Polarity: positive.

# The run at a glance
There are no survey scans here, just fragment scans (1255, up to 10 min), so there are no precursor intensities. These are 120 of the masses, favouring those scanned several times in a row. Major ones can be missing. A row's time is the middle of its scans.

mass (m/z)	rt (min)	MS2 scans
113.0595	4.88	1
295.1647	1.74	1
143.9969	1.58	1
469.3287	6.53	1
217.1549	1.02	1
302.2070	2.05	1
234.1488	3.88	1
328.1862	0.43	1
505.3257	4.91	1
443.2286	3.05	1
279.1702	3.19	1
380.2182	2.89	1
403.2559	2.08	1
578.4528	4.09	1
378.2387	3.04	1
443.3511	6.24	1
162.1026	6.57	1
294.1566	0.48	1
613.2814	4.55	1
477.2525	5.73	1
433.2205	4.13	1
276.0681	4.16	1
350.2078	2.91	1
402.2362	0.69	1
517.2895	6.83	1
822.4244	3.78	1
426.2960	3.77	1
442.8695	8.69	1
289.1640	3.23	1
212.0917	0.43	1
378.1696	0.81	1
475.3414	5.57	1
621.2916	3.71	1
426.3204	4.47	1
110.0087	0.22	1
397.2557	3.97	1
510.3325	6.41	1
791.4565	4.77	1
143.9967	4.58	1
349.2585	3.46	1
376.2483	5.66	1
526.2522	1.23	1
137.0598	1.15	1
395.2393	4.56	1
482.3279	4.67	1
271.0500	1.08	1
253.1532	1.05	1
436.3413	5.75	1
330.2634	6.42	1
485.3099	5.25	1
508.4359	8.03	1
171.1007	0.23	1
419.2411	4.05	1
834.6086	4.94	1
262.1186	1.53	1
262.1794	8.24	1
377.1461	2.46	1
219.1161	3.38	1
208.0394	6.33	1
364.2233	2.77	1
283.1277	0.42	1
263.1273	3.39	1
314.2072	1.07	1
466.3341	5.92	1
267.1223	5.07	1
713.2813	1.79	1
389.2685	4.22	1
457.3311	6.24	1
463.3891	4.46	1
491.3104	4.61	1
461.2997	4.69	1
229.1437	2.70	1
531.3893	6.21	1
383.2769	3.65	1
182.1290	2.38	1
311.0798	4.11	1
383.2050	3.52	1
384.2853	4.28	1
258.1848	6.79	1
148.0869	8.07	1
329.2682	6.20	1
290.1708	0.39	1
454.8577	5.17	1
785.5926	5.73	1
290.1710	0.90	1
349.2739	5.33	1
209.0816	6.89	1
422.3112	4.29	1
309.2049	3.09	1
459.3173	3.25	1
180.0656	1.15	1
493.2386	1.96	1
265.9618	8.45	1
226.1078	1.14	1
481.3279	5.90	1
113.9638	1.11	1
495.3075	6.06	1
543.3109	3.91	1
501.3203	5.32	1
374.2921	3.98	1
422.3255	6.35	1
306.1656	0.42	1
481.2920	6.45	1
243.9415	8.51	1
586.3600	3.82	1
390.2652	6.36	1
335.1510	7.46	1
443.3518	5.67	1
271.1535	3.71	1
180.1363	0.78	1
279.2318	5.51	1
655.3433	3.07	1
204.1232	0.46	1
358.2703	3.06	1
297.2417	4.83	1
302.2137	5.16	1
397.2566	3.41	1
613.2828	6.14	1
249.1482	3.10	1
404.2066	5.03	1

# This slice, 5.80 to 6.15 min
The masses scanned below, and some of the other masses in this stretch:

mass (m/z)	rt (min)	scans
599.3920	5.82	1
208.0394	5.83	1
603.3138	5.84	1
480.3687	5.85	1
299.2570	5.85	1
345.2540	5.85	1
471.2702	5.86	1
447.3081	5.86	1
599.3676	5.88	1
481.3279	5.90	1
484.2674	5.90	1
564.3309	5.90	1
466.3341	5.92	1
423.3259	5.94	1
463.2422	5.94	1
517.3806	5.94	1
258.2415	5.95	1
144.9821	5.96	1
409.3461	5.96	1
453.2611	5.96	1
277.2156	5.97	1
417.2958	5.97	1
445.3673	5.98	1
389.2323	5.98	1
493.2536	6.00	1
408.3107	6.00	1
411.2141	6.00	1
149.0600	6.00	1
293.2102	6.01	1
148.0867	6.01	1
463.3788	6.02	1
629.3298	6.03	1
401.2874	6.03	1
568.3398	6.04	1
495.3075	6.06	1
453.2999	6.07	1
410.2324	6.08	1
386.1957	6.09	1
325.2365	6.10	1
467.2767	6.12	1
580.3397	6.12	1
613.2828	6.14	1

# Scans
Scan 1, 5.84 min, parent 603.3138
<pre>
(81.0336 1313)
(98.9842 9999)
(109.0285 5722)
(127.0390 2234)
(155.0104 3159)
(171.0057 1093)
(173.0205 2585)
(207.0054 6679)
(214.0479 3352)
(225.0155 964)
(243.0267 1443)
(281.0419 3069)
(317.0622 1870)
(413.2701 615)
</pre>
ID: Ion formula probably C26H52O13P+. Estimated probability 0.54.
Peaks: 317.0622 C9H18O10P+; 281.0419 C9H14O8P+; 243.0267 C6H12O8P+; 225.0155 C6H10O7P+; 214.0479 C9H10O6+•; 207.0054 C6H8O6P+; 173.0205 C3H10O6P+; 171.0057 C3H8O6P+; 155.0104 C3H8O5P+; 127.0390 C6H7O3+; 109.0285 C6H5O2+; 98.9842 H4O4P+; 81.0336 C5H5O+

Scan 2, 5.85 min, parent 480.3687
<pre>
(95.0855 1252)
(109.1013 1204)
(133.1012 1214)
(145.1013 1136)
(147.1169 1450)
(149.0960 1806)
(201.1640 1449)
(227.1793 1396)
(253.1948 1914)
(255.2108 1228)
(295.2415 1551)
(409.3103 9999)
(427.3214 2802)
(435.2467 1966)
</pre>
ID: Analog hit: trihydroxycholestanoic acid | CC(CCCC(C)C1CCC2C3C(O)CC4CC(O)CCC4(C)C3CC(O)C12C)C(=O)O | [M+NH4]+ | delta +12.0000 | +C. Likely C28H46O5, observed as [M+NH4]+. The scaffold is a hypothesis.
Peaks: 427.3214 C28H43O3+ (loss of 2 H2O + NH3); 409.3103 C28H41O2+; 255.2108 C19H27+; 253.1948 C19H25+; 227.1793 C17H23+; 201.1640 C15H21+; 147.1169 C11H15+; 145.1013 C11H13+; 133.1012 C10H13+; 109.1013 C8H13+; 95.0855 C7H11+

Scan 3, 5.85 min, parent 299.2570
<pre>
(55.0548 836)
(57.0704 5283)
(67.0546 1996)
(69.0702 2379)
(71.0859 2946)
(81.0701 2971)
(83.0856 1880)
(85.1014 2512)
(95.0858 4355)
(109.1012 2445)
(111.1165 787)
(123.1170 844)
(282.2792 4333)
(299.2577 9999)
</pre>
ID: A weak lead: MG 15:0, C18H36O4, [M+H-H2O]+. Estimated probability 0.51.
Peaks: 299.2577 C18H35O3+ precursor; 123.1170 C9H15+; 111.1165 C8H15+; 109.1012 C8H13+; 95.0858 C7H11+; 85.1014 C6H13+; 83.0856 C6H11+; 81.0701 C6H9+; 71.0859 C5H11+; 69.0702 C5H9+; 67.0546 C5H7+; 57.0704 C4H9+; 55.0548 C4H7+

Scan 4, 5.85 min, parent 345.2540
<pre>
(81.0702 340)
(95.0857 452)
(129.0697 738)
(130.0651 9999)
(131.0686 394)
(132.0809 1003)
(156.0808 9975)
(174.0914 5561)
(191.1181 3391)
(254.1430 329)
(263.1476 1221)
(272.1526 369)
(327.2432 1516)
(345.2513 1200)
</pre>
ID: Likely formula C21H32N2O2 ([M+H]+, ion C21H33N2O2+). Estimated probability 0.98. Class: Indoles and derivatives.
Peaks: 345.2513 C21H33N2O2+ precursor; 327.2432 C21H31N2O+ (loss of H2O); 191.1181 C11H15N2O+; 174.0914 C11H12NO+; 156.0808 C11H10N+; 132.0809 C9H10N+; 130.0651 C9H8N+; 129.0697 C10H9+; 95.0857 C7H11+
Structure candidates for C21H32N2O2 [M+H]+, most likely first: CCCCCCCCCC(=O)NC(CO)Cc1c[nH]c2ccccc12 (in silico) (0.21); not listed (0.79)

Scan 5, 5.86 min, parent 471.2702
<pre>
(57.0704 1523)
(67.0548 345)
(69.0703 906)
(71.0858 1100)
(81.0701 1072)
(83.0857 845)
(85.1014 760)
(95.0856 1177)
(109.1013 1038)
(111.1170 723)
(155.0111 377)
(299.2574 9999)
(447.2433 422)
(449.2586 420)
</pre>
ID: Lipid LPG 15:0 (C21H43O9P, [M+H]+); chains and positions are not fixed. Estimated probability 0.92.
Peaks: 299.2574 C18H35O3+; 111.1170 C8H15+; 109.1013 C8H13+; 95.0856 C7H11+; 85.1014 C6H13+; 83.0857 C6H11+; 81.0701 C6H9+; 71.0858 C5H11+; 69.0703 C5H9+; 57.0704 C4H9+

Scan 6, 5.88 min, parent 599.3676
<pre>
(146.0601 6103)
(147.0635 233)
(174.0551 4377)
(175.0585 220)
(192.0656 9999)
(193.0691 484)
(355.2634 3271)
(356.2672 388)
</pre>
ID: Likely formula C34H47NO7 ([M+NH4]+, ion C34H51N2O7+). Estimated probability 0.98.
Peaks: 355.2634 C24H35O2+; 192.0656 C10H10NO3+; 174.0551 C10H8NO2+; 146.0601 C9H8NO+
Structure candidates for C34H47NO7 [M+NH4]+, most likely first: CC(CCC(=O)O)C1CCC2C3C(O)CC4CC(OC(=O)CC5C(=O)Nc6ccccc65)CCC4(C)C3CC(O)C12C (in silico) (0.15); not listed (0.85)

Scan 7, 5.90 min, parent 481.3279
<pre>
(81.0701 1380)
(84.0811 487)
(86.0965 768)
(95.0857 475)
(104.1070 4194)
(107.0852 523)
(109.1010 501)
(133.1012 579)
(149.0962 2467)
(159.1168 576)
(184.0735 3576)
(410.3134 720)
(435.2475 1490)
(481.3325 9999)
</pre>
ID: Small ions: 159.1168 C12H15+, 149.0962 C10H13O+, 133.1012 C10H13+, 109.1010 C8H13+, 107.0852 C8H11+, 104.1070 C5H14NO+, 95.0857 C7H11+, 86.0965 C5H12N+, 84.0811 C5H10N+, 81.0701 C6H9+.

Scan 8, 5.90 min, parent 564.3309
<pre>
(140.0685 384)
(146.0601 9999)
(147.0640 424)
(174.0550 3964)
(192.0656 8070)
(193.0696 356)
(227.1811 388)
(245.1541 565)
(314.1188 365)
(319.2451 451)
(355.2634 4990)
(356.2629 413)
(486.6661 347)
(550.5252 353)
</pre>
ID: Appears at about the same time as scan 6, and the two masses fit one molecule, C34H47NO7, as [M+NH4]+ there and [M+H-H2O]+ here. The ion is then C34H46NO6+.
Peaks: 355.2634 C24H35O2+; 245.1541 C16H21O2+; 192.0656 C10H10NO3+; 174.0550 C10H8NO2+; 146.0601 C9H8NO+
Structure candidates for C34H45NO6 [M+H]+, most likely first: CC(CCC(=O)O)C1CCC2C3C(=O)CC4CC(OC(=O)CC5C(=O)Nc6ccccc65)CCC4(C)C3CCC12C (in silico) (0.14); CC(CCC(=O)O)C1CCC2C3CCC4CC(OC(=O)CC5C(=O)Nc6ccccc65)CCC4(C)C3CC(=O)C12C (in silico) (0.05); not listed (0.81)

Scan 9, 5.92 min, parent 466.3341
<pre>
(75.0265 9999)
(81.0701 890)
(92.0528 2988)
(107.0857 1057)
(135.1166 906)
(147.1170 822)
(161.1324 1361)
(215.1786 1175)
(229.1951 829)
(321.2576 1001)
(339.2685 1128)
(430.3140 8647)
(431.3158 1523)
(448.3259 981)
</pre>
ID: Likely formula C27H47NO3S ([M+H]+, ion C27H48NO3S+). Estimated probability 0.98. Class: Steroids and steroid derivatives.
Peaks: 448.3259 C27H46NO2S+ (loss of H2O); 430.3140 C27H44NOS+ (loss of 2 H2O); 339.2685 C24H35O+; 321.2576 C24H33+; 229.1951 C17H25+; 215.1786 C16H23+; 161.1324 C12H17+; 147.1170 C11H15+; 135.1166 C10H15+; 107.0857 C8H11+; 92.0528 C3H10NS+; 81.0701 C6H9+; 75.0265 C3H7S+
Structure candidates for C27H47NO3S [M+H]+, most likely first: CSCCNC(=O)CCC(C)C1CCC2C3CCC4CC(O)CCC4(C)C3CC(O)C12C (0.43); CSCCNC(=O)CCC(C)C1CCC2C3C(O)CC4CC(O)CCC4(C)C3CCC12C (0.19); not listed (0.38)

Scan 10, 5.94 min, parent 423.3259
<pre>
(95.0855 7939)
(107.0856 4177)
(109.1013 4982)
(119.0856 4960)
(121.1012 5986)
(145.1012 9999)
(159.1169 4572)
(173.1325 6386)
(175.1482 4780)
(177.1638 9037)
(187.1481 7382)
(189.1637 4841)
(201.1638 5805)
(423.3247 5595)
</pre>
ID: Level 3: related to the [M+H-H2O]+ ion of 3-Hydroxy-11-ursen-28,13-olide, CC1CCC23CCC4(C)C5(C)CCC6C(C)(C)C(O)CCC6(C)C5C=CC4(OC2=O)C3C1C, with -CH2 (-14.0157 Da). Ion formula C29H43O2+. Treat the relationship as a lead only.
Peaks: 423.3247 C29H43O2+ precursor; 201.1638 C15H21+; 189.1637 C14H21+; 187.1481 C14H19+; 177.1638 C13H21+; 175.1482 C13H19+; 173.1325 C13H17+; 159.1169 C12H15+; 145.1012 C11H13+; 121.1012 C9H13+; 119.0856 C9H11+; 109.1013 C8H13+; 107.0856 C8H11+; 95.0855 C7H11+

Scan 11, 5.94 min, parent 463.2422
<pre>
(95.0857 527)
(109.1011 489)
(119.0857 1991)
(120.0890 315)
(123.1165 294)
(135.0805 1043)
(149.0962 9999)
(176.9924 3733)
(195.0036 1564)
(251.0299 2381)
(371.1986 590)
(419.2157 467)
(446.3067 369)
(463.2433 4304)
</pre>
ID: Likely the lipid LPG O-14:1 (C20H41O8P, [M+Na]+). Estimated probability 0.78.
Peaks: 463.2433 C20H41NaO8P+ precursor; 419.2157 C18H37NaO7P+ (loss of C2H4O); 371.1986 C19H32O5P+; 251.0299 C6H13NaO7P+; 195.0036 C3H9NaO6P+; 176.9924 C3H7NaO5P+; 149.0962 C10H13O+; 135.0805 C9H11O+; 119.0857 C9H11+; 109.1011 C8H13+; 95.0857 C7H11+

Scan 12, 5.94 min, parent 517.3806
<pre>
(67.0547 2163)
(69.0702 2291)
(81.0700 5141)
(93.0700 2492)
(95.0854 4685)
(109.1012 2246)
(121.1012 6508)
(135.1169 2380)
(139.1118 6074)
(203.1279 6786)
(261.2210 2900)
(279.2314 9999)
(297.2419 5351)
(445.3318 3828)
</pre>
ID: Small ions: 135.1169 C10H15+, 121.1012 C9H13+, 109.1012 C8H13+, 95.0854 C7H11+, 93.0700 C7H9+, 81.0700 C6H9+, 69.0702 C5H9+, 67.0547 C5H7+.

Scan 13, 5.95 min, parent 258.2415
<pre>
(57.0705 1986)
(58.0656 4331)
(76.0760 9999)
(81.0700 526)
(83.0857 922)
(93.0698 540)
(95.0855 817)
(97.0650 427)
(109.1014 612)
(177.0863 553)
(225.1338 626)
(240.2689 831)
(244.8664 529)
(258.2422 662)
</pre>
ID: Likely formula C15H31NO2 ([M+H]+, ion C15H32NO2+). Estimated probability 0.95. Class: Fatty Acyls.
Peaks: 258.2422 C15H32NO2+ precursor; 109.1014 C8H13+; 97.0650 C6H9O+; 95.0855 C7H11+; 93.0698 C7H9+; 83.0857 C6H11+; 81.0700 C6H9+; 76.0760 C3H10NO+; 58.0656 C3H8N+; 57.0705 C4H9+

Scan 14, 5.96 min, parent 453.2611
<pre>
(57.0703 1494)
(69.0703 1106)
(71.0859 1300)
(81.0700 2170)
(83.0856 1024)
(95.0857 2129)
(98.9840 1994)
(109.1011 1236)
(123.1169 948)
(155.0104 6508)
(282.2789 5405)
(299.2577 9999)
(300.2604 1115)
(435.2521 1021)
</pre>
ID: Ion formula probably C21H42O8P+. Estimated probability 0.70. Class: Glycerophospholipids.
Peaks: 435.2521 C21H40O7P+ (loss of H2O); 299.2577 C18H35O3+; 155.0104 C3H8O5P+; 123.1169 C9H15+; 109.1011 C8H13+; 98.9840 H4O4P+; 95.0857 C7H11+; 83.0856 C6H11+; 81.0700 C6H9+; 71.0859 C5H11+; 69.0703 C5H9+; 57.0703 C4H9+

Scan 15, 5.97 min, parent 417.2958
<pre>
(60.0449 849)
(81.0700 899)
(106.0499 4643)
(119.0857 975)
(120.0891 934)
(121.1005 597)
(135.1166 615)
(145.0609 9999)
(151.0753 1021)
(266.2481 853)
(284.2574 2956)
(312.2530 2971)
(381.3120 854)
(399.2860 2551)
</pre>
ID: Likely formula C21H40N2O6 ([M+H]+, ion C21H41N2O6+). Estimated probability 0.93. Class: Carboxylic acids and derivatives.
Peaks: 399.2860 C21H39N2O5+ (loss of H2O); 312.2530 C18H34NO3+; 284.2574 C17H34NO2+; 266.2481 C17H32NO+; 151.0753 C9H11O2+; 145.0609 C5H9N2O3+; 135.1166 C10H15+; 121.1005 C9H13+; 119.0857 C9H11+; 106.0499 C3H8NO3+; 81.0700 C6H9+; 60.0449 C2H6NO+
Structure candidates for C21H40N2O6 [M+H]+, most likely first: CCCCCCCCCCCCCC(O)CC(=O)NCC(=O)NC(CO)C(=O)O (in silico) (0.13); CC(C)CCCCCCCCCCC(O)CC(=O)NCC(=O)NC(CO)C(=O)O (in silico) (0.05); not listed (0.82)

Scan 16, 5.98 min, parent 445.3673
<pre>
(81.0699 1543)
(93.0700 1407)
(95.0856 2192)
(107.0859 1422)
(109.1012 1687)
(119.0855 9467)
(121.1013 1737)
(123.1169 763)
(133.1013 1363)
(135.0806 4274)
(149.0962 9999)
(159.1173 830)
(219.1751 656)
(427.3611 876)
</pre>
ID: The ion is C29H49O3+. Another ion of the same compound would help confirm this. Estimated probability 0.97.
Peaks: 219.1751 C15H23O+; 159.1173 C12H15+; 149.0962 C10H13O+; 135.0806 C9H11O+; 133.1013 C10H13+; 123.1169 C9H15+; 121.1013 C9H13+; 119.0855 C9H11+; 109.1012 C8H13+; 107.0859 C8H11+; 95.0856 C7H11+; 93.0700 C7H9+; 81.0699 C6H9+

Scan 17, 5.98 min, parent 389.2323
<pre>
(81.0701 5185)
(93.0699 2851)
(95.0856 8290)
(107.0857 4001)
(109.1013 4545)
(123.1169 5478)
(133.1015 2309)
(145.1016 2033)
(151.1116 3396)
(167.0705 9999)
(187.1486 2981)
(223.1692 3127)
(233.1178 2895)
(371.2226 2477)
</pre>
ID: The ion is C23H33O5+. Estimated probability 0.91.
Peaks: 371.2226 C23H31O4+ (loss of H2O); 233.1178 C14H17O3+; 223.1692 C14H23O2+; 187.1486 C14H19+; 167.0705 C9H11O3+; 151.1116 C10H15O+; 145.1016 C11H13+; 133.1015 C10H13+; 123.1169 C9H15+; 109.1013 C8H13+; 107.0857 C8H11+; 95.0856 C7H11+; 93.0699 C7H9+; 81.0701 C6H9+

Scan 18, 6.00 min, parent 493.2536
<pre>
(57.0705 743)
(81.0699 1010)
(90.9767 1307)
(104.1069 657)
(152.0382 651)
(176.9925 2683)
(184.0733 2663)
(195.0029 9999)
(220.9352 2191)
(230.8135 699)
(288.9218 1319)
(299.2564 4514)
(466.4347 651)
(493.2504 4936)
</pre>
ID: Likely the lipid LPG 15:0 (C21H43O9P, [M+Na]+). This scan alone may not settle the call. Estimated probability 0.87.
Peaks: 493.2504 C21H43NaO9P+ precursor; 195.0029 C3H9NaO6P+; 176.9925 C3H7NaO5P+; 81.0699 C6H9+; 57.0705 C4H9+

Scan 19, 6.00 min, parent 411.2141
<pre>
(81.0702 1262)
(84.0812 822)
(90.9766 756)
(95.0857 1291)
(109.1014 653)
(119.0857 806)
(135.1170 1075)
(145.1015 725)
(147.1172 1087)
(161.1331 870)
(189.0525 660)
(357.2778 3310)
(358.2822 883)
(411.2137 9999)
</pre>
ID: Small ions: 161.1331 C12H17+, 147.1172 C11H15+, 145.1015 C11H13+, 135.1170 C10H15+, 119.0857 C9H11+, 109.1014 C8H13+, 95.0857 C7H11+, 84.0812 C5H10N+, 81.0702 C6H9+.

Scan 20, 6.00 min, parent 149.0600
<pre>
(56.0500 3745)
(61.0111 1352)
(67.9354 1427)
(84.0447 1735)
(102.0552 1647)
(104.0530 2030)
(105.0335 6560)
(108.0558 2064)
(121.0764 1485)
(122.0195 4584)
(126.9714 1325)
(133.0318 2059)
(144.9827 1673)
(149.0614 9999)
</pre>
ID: Small ions: 56.0500 C3H6N+.

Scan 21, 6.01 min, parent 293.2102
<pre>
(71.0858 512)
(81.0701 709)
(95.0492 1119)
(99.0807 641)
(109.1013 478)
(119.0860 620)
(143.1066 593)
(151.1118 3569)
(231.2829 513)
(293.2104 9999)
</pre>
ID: The ion is C18H29O3+. Estimated probability 0.98.
Peaks: 293.2104 C18H29O3+ precursor; 151.1118 C10H15O+; 143.1066 C8H15O2+; 119.0860 C9H11+; 109.1013 C8H13+; 99.0807 C6H11O+; 95.0492 C6H7O+; 81.0701 C6H9+; 71.0858 C5H11+

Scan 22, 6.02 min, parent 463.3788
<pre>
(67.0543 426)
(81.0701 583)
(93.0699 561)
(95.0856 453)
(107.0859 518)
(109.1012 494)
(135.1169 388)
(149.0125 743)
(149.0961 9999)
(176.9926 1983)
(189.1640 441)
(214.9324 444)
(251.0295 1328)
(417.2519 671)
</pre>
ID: Small ions: 107.0859 C8H11+, 93.0699 C7H9+, 81.0701 C6H9+. Formula candidates: C29H51O4+, score 0.36.

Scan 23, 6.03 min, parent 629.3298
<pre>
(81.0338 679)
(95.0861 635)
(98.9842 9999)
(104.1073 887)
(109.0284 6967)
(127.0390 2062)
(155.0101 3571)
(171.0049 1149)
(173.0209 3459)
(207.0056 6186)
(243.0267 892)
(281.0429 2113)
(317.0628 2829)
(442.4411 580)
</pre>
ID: Formula candidates: C28H54O13P+, score 0.55; C33H50NaO10+, score 0.14. The first would be C28H53O13P as [M+H]+. If C28H54O13P+: assigned product ions: 317.0628 C9H18O10P+, 281.0429 C9H14O8P+, 243.0267 C6H12O8P+, 207.0056 C6H8O6P+, 173.0209 C3H10O6P+, 171.0049 C3H8O6P+, 155.0101 C3H8O5P+, 127.0390 C6H7O3+, 109.0284 C6H5O2+, 98.9842 H4O4P+, 95.0861 C7H11+, 81.0338 C5H5O+.

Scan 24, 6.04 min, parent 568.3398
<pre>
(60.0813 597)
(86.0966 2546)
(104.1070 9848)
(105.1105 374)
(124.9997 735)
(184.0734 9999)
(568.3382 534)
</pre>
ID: [M+H]+ of LPC 22:6, C30H50NO7P (rule-based lipid annotation). The chain is known only by its carbons and double bonds.
Peaks: 568.3382 C30H51NO7P+ precursor; 184.0734 C5H15NO4P+; 124.9997 C2H6O4P+; 104.1070 C5H14NO+; 86.0966 C5H12N+; 60.0813 C3H10N+

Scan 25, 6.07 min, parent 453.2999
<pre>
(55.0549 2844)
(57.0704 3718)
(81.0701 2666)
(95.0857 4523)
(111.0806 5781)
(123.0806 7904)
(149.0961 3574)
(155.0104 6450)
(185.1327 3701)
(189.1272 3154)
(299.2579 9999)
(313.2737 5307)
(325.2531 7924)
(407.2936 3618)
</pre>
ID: Likely formula C29H40O4 ([M+H]+, ion C29H41O4+). Estimated probability 0.84.
Peaks: 407.2936 C28H39O2+ (loss of CH2O2); 325.2531 C23H33O+; 299.2579 C18H35O3+; 189.1272 C13H17O+; 185.1327 C14H17+; 149.0961 C10H13O+; 123.0806 C8H11O+; 111.0806 C7H11O+; 95.0857 C7H11+; 81.0701 C6H9+; 57.0704 C4H9+; 55.0549 C4H7+

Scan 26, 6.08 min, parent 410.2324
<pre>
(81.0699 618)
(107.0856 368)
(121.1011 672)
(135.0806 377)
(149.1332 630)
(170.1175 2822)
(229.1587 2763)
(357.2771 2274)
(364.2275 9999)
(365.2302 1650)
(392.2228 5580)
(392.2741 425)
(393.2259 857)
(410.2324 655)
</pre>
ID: Likely formula C25H31NO4 ([M+H]+, ion C25H32NO4+). Estimated probability 0.89.
Peaks: 410.2324 C25H32NO4+ precursor; 392.2228 C25H30NO3+ (loss of H2O); 364.2275 C24H30NO2+ (loss of CH2O2); 229.1587 C16H21O+; 170.1175 C9H16NO2+; 149.1332 C11H17+; 121.1011 C9H13+; 81.0699 C6H9+

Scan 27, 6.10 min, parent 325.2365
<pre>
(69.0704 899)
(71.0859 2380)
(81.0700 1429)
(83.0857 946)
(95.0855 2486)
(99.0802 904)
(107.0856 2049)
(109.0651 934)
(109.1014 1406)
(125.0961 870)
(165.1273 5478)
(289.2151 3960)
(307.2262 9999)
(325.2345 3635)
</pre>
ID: Likely formula C19H32O4 ([M+H]+, ion C19H33O4+). Estimated probability 0.91.
Peaks: 325.2345 C19H33O4+ precursor; 307.2262 C19H31O3+ (loss of H2O); 289.2151 C19H29O2+ (loss of 2 H2O); 165.1273 C11H17O+; 125.0961 C8H13O+; 109.1014 C8H13+; 109.0651 C7H9O+; 107.0856 C8H11+; 99.0802 C6H11O+; 95.0855 C7H11+; 83.0857 C6H11+; 81.0700 C6H9+; 71.0859 C5H11+; 69.0704 C5H9+

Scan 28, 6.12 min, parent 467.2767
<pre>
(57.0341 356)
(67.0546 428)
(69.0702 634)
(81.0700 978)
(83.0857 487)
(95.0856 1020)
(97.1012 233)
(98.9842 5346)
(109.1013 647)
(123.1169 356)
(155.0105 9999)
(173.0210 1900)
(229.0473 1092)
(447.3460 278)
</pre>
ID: The ion is C22H44O8P+. Estimated probability 0.99. Class: Glycerophospholipids.
Peaks: 229.0473 C6H14O7P+; 173.0210 C3H10O6P+; 155.0105 C3H8O5P+; 109.1013 C8H13+; 98.9842 H4O4P+; 95.0856 C7H11+; 83.0857 C6H11+; 81.0700 C6H9+; 69.0702 C5H9+; 67.0546 C5H7+

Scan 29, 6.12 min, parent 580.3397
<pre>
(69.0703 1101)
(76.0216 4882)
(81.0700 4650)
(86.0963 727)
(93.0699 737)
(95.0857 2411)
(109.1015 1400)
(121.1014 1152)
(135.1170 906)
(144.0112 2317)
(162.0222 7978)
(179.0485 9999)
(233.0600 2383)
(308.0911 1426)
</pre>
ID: [M+H]+ of C30H49N3O6S; a weak lead is CC(C)=CCCC(C)=CCCC(C)=CCCC(C)=CCSCC(NC(=O)CCC(N)C(=O)O)C(=O)NCC(=O)O or something close to it. Estimated probability 0.51.
Peaks: 162.0222 C5H8NO3S+; 144.0112 C5H6NO2S+; 135.1170 C10H15+; 121.1014 C9H13+; 109.1015 C8H13+; 95.0857 C7H11+; 93.0699 C7H9+; 86.0963 C5H12N+; 81.0700 C6H9+; 76.0216 C2H6NS+; 69.0703 C5H9+

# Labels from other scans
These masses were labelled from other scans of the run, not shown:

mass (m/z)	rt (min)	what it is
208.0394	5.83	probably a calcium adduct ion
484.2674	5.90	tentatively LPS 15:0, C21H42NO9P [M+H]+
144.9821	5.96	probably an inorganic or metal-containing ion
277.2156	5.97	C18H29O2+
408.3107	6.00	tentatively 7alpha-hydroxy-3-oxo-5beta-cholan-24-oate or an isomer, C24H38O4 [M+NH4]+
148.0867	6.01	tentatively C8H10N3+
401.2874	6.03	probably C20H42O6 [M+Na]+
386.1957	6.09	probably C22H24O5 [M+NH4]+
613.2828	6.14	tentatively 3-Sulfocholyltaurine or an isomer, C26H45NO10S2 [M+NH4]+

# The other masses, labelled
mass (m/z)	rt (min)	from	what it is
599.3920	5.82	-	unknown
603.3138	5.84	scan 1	tentatively C26H52O13P+
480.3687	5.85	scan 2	probably C28H46O5 [M+NH4]+
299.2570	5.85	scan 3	tentatively MG 15:0, C18H36O4 [M+H-H2O]+
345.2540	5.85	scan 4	probably C21H32N2O2 [M+H]+
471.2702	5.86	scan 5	LPG 15:0, C21H43O9P [M+H]+
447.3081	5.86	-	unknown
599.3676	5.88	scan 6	probably C34H47NO7 [M+NH4]+
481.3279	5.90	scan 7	unknown
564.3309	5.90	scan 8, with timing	probably [M+H-H2O]+ of the molecule that gives 599.3676 (C34H47NO7)
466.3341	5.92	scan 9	probably C27H47NO3S [M+H]+
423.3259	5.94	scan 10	C29H43O2+
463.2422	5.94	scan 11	likely LPG O-14:1, C20H41O8P [M+Na]+
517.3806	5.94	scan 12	unknown
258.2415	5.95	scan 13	probably C15H31NO2 [M+H]+
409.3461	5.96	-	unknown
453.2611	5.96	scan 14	tentatively C21H42O8P+
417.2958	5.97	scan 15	probably C21H40N2O6 [M+H]+
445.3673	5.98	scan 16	probably C29H49O3+
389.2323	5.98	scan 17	C23H33O5+
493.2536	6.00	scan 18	likely LPG 15:0, C21H43O9P [M+Na]+
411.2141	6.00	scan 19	unknown
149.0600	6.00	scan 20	unknown
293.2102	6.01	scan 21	C18H29O3+
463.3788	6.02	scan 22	unknown
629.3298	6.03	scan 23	unknown
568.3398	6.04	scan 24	LPC 22:6, C30H50NO7P [M+H]+
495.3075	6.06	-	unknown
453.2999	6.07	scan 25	probably C29H40O4 [M+H]+
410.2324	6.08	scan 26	probably C25H31NO4 [M+H]+
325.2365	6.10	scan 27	probably C19H32O4 [M+H]+
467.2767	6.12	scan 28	C22H44O8P+
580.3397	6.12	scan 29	tentatively CC(C)=CCCC(C)=CCCC(C)=CCCC(C)=CCSCC(NC(=O)CCC(N)C(=O)O)C(=O)NCC(=O)O or an isomer, C30H49N3O6S [M+H]+

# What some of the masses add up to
- At 5.88 min, 2 masses probably come from one molecule, C34H47NO7: 599.3676 [M+NH4]+ and 564.3309 [M+H-H2O]+.